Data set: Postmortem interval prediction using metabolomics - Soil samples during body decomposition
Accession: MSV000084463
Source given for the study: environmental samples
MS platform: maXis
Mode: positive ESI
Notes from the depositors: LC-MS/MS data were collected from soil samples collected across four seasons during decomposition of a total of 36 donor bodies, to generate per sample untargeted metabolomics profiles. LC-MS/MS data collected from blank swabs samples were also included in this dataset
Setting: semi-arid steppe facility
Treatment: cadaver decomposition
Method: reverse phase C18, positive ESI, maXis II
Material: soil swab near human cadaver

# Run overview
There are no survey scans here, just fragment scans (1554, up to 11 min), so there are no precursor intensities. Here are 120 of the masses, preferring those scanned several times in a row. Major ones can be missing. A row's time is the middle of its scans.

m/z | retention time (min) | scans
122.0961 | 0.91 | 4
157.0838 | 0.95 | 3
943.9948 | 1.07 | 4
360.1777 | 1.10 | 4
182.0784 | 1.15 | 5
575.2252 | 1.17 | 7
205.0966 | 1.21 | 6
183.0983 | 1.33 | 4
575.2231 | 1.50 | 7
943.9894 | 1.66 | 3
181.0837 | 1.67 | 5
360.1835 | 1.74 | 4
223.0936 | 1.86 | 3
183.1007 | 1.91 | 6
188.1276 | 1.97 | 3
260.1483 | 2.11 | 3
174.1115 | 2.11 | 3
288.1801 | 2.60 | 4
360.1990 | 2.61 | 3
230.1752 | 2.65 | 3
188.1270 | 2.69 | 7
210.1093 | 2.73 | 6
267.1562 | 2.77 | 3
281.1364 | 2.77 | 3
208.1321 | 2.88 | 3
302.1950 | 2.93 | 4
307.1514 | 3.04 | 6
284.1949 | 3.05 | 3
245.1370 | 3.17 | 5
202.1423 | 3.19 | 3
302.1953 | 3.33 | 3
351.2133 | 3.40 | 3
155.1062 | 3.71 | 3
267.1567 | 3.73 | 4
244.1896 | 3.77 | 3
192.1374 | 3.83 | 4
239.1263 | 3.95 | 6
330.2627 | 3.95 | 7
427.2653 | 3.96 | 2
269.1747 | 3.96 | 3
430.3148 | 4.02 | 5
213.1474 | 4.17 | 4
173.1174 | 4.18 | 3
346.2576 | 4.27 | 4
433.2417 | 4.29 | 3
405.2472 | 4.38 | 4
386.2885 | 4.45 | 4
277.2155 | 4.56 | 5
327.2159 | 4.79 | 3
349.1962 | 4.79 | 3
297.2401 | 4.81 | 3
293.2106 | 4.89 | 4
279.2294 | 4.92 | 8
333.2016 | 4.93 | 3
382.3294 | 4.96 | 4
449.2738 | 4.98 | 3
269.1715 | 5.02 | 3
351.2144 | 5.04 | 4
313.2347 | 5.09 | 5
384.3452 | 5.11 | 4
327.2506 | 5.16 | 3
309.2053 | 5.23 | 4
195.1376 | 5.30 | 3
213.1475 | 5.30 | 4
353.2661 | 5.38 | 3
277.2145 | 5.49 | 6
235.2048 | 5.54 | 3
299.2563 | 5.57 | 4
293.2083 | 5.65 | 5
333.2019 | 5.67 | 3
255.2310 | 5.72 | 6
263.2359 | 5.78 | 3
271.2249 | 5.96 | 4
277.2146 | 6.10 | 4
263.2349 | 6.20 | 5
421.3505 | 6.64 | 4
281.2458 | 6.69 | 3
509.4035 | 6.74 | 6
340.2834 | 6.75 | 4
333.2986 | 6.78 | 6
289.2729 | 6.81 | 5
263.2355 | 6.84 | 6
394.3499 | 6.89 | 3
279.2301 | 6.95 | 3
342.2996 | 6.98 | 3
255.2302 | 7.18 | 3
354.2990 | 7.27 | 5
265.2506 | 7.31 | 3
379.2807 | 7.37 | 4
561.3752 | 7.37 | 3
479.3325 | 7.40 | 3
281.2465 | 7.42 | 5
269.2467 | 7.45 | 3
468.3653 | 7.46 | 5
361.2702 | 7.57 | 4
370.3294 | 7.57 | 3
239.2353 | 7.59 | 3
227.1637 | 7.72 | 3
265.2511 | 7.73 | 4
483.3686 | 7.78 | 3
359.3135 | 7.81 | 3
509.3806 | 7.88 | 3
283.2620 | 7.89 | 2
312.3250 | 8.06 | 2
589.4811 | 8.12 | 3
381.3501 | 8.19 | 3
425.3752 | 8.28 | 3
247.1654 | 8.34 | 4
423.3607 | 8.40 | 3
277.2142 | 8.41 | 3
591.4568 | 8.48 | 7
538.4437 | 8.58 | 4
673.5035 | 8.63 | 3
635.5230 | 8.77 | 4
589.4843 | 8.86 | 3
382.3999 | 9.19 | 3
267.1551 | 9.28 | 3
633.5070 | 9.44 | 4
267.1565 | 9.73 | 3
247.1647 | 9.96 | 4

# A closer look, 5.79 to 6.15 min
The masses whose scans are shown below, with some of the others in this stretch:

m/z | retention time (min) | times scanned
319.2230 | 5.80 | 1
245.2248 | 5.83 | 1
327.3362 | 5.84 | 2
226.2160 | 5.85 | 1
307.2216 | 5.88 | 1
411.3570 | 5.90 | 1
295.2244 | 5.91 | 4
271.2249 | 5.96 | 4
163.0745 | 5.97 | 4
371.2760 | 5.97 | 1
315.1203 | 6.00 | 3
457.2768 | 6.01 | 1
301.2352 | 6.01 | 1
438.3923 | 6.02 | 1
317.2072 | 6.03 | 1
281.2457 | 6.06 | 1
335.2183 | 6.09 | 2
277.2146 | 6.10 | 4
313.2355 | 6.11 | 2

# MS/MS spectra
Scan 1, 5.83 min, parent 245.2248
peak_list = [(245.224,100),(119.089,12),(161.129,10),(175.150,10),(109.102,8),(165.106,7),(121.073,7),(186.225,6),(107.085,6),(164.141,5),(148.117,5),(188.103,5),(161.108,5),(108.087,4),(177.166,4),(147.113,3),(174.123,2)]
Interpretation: Ion formula probably C18H29+. This ion alone may not settle the call.

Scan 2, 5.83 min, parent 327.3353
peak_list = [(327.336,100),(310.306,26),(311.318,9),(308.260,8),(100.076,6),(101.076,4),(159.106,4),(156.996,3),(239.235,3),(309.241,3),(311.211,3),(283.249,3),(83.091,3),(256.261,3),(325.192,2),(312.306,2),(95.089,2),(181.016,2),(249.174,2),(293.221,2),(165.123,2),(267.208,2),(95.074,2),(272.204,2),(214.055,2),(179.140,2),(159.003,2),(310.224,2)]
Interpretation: Ion C20H43N2O+, likely [M+H]+ of C20H42N2O; structure open.

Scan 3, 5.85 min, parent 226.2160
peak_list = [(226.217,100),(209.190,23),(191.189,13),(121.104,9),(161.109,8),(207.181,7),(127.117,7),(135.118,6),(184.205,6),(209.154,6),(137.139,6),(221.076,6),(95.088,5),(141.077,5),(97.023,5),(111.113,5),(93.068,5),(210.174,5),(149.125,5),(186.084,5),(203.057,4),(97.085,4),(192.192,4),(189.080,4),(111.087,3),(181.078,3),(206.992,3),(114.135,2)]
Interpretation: Ion formula probably C14H28NO+.

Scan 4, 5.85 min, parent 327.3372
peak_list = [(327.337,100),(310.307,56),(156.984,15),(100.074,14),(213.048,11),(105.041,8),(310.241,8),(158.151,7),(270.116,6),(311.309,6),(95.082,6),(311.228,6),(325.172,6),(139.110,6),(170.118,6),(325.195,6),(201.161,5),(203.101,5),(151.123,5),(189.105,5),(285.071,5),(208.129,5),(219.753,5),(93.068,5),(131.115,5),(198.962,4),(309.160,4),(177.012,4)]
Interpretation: Composition C20H43N2O+; not identified further. A better scan would help confirm this.

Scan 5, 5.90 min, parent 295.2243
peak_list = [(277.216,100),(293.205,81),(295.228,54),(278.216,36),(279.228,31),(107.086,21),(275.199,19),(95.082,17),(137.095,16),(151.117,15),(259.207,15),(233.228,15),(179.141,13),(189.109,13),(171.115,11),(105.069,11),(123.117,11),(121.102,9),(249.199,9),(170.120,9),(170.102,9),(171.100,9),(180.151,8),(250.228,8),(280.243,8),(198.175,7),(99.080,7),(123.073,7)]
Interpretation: Ion formula probably C18H31O3+.

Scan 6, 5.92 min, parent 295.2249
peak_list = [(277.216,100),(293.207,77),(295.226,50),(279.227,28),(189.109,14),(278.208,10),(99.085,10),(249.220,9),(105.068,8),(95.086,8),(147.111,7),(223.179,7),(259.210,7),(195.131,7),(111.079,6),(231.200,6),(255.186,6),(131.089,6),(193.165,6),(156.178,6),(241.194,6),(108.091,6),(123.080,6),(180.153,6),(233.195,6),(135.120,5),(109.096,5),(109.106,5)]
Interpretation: Ion formula probably C18H31O3+.

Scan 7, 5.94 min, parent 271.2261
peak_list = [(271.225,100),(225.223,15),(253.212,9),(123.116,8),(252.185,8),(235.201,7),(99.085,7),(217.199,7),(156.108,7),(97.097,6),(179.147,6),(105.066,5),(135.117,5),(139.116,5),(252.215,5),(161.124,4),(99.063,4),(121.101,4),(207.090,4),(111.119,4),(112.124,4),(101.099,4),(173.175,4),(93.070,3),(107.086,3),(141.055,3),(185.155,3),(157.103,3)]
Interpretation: Ion formula probably C16H31O3+.

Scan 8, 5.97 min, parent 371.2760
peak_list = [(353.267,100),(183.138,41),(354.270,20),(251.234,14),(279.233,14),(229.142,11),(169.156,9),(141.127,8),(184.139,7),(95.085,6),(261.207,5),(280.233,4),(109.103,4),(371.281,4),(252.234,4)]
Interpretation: Tentatively the lipid MG 18:2;O (C21H38O5, [M+H]+). Estimated probability 0.58.
Assigned peaks: 95.085 = C7H11+; 109.103 = C8H13+; 141.127 = C9H17O+; 183.138 = C11H19O2+; 229.142 = C12H21O4+; 251.234 = C17H31O+; 261.207 = C14H29O4+; 279.233 = C18H31O2+ (C3H8O3 lost); 353.267 = C21H37O4+ (H2O lost); 371.281 = C21H39O5+ precursor

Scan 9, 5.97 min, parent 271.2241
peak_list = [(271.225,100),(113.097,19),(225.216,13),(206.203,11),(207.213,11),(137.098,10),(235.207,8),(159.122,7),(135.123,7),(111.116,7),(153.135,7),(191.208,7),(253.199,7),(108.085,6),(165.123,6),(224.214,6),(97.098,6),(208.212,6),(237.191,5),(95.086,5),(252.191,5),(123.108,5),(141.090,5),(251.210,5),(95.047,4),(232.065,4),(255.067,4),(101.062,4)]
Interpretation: Ion formula probably C16H31O3+. A better scan would help confirm this.

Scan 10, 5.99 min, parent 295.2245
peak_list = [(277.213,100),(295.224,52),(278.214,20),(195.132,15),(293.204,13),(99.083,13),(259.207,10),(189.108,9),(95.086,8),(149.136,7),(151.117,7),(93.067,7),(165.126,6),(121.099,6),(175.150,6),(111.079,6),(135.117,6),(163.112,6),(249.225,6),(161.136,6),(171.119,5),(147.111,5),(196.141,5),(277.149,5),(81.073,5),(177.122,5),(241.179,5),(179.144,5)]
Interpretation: Ion C18H31O3+, likely [M+H]+ of C18H30O3; structure open. Estimated probability 0.71. Class: Fatty Acyls.
Assigned peaks: 95.086 = C7H11+; 111.079 = C7H11O+; 135.117 = C10H15+; 163.112 = C11H15O+; 165.126 = C11H17O+; 179.144 = C12H19O+; 241.179 = C14H25O3+ (C4H6 lost); 259.207 = C18H27O+ (2 H2O lost); 277.213 = C18H29O2+ (H2O lost); 295.224 = C18H31O3+ precursor

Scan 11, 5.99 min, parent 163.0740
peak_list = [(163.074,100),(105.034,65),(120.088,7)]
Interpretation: Composition C10H11O2+; not identified further. A better scan would help confirm this. Estimated probability 0.98.
Possible structures for C10H10O2 [M+H]+ (probability): Benzoylacetone, CC(=O)CC(=O)c1ccccc1, p=0.26; Allyl benzoate, C=CCOC(=O)c1ccccc1, p=0.19; other, p=0.55
Assigned peaks: 105.034 = C7H5O+ (C3H6O lost); 163.074 = C10H11O2+ precursor

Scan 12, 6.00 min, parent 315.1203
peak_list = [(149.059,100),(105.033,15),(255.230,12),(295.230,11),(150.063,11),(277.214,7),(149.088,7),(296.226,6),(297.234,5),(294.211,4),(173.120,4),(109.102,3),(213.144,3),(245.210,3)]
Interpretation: [M+H]+ of C18H18O5; a weak lead is Diethylene glycol dibenzoate, O=C(OCCOCCOC(=O)c1ccccc1)c1ccccc1 or something close to it. Estimated probability 0.58.
Possible structures for C18H18O5 [M+H]+ (probability): Diethylene glycol dibenzoate, O=C(OCCOCCOC(=O)c1ccccc1)c1ccccc1, p=0.43; other, p=0.57
Assigned peaks: 105.033 = C7H5O+; 149.059 = C9H9O2+

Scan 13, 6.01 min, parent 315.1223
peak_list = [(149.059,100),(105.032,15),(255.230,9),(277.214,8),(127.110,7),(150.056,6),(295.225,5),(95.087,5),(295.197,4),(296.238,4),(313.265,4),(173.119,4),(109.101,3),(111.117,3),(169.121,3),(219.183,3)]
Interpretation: Ion formula probably C18H19O5+. Estimated probability 0.60.
Possible structures for C18H18O5 [M+H]+ (probability): Diethylene glycol dibenzoate, O=C(OCCOCCOC(=O)c1ccccc1)c1ccccc1, p=0.43; other, p=0.57
Assigned peaks: 95.087 = C7H11+; 105.032 = C7H5O+; 149.059 = C9H9O2+

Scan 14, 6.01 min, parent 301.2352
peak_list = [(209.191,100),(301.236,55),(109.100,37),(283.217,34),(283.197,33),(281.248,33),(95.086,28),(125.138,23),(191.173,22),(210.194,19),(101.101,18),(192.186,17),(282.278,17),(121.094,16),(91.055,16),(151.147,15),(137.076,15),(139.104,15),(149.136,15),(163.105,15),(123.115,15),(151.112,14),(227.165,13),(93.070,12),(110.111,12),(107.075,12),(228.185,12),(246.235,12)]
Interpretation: Tentatively the lipid MG 14:1 (C17H32O4, [M+H]+). Some main peaks are unassigned, so the spectrum may be mixed.

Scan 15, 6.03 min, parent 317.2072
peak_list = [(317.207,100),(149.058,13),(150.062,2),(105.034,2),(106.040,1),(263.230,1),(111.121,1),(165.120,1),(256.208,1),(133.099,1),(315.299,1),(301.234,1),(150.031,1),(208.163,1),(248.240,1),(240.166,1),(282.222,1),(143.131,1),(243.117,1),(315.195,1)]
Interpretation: Composition C18H30NaO3+; not identified further. This ion alone may not settle the call. Estimated probability 0.96.
Assigned peaks: 105.034 = C7H5O+; 317.207 = C18H30NaO3+ precursor

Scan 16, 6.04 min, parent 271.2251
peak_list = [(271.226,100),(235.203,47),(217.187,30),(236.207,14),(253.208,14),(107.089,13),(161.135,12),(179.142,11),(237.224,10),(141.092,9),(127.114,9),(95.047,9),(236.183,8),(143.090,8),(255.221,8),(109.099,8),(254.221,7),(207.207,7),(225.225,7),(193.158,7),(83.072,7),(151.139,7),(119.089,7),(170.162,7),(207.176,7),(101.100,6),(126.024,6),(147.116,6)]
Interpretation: Ion formula probably C16H31O3+. A better scan would help confirm this.

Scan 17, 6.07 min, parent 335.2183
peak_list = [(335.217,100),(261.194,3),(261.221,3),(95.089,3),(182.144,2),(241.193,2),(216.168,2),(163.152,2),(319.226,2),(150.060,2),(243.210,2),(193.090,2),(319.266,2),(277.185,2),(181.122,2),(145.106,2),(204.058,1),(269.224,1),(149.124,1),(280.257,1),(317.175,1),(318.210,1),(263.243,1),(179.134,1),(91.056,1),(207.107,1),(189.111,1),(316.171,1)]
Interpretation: Composition C18H32NaO4+; not identified further. This ion alone may not settle the call.

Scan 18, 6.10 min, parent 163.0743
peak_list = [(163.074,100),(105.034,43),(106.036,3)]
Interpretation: Composition C10H11O2+; not identified further. Estimated probability 1.00.
Possible structures (probability): Allyl benzoate, C=CCOC(=O)c1ccccc1 as [M+H]+, p=0.21; Benzoylacetone, CC(=O)CC(=O)c1ccccc1 as [M+H]+, p=0.11; 3-hydroxypropyl benzoate, O=C(OCCCO)c1ccccc1 as [M+H-H2O]+, p=0.06; other, p=0.62
Assigned peaks: 105.034 = C7H5O+ (C3H6O lost); 163.074 = C10H11O2+ precursor

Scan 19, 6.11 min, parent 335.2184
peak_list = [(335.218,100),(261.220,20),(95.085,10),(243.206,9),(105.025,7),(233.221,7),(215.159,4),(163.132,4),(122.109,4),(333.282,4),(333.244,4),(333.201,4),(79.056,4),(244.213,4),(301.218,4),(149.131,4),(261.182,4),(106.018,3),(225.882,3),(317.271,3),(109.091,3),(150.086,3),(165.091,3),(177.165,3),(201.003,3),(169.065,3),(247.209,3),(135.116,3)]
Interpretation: Composition C18H32NaO4+; not identified further. This ion alone may not settle the call.

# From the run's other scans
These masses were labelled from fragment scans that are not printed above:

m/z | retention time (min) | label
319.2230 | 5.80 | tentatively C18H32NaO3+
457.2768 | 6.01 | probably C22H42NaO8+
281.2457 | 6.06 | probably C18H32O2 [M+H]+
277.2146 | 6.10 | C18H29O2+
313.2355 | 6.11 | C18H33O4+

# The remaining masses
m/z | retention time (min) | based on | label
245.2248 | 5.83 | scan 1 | tentatively C18H29+
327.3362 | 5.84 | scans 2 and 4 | probably C20H42N2O [M+H]+
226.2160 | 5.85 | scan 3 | tentatively C14H28NO+
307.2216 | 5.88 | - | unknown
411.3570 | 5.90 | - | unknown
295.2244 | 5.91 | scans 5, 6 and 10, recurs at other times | probably C18H30O3 [M+H]+ (perhaps background, or a peak's tail)
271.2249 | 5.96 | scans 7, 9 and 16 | tentatively C16H31O3+
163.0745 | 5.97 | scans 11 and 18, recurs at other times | probably C10H11O2+ (perhaps background, or a peak's tail)
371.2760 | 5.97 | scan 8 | tentatively MG 18:2;O, C21H38O5 [M+H]+
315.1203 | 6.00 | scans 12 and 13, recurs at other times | tentatively Diethylene glycol dibenzoate or an isomer, C18H18O5 [M+H]+, usually a lab contaminant (perhaps background, or a peak's tail)
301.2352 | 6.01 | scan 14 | tentatively MG 14:1, C17H32O4 [M+H]+ (the spectrum may be mixed)
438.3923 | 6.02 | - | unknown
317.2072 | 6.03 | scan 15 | probably C18H30NaO3+
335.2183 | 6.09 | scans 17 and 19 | probably C18H32NaO4+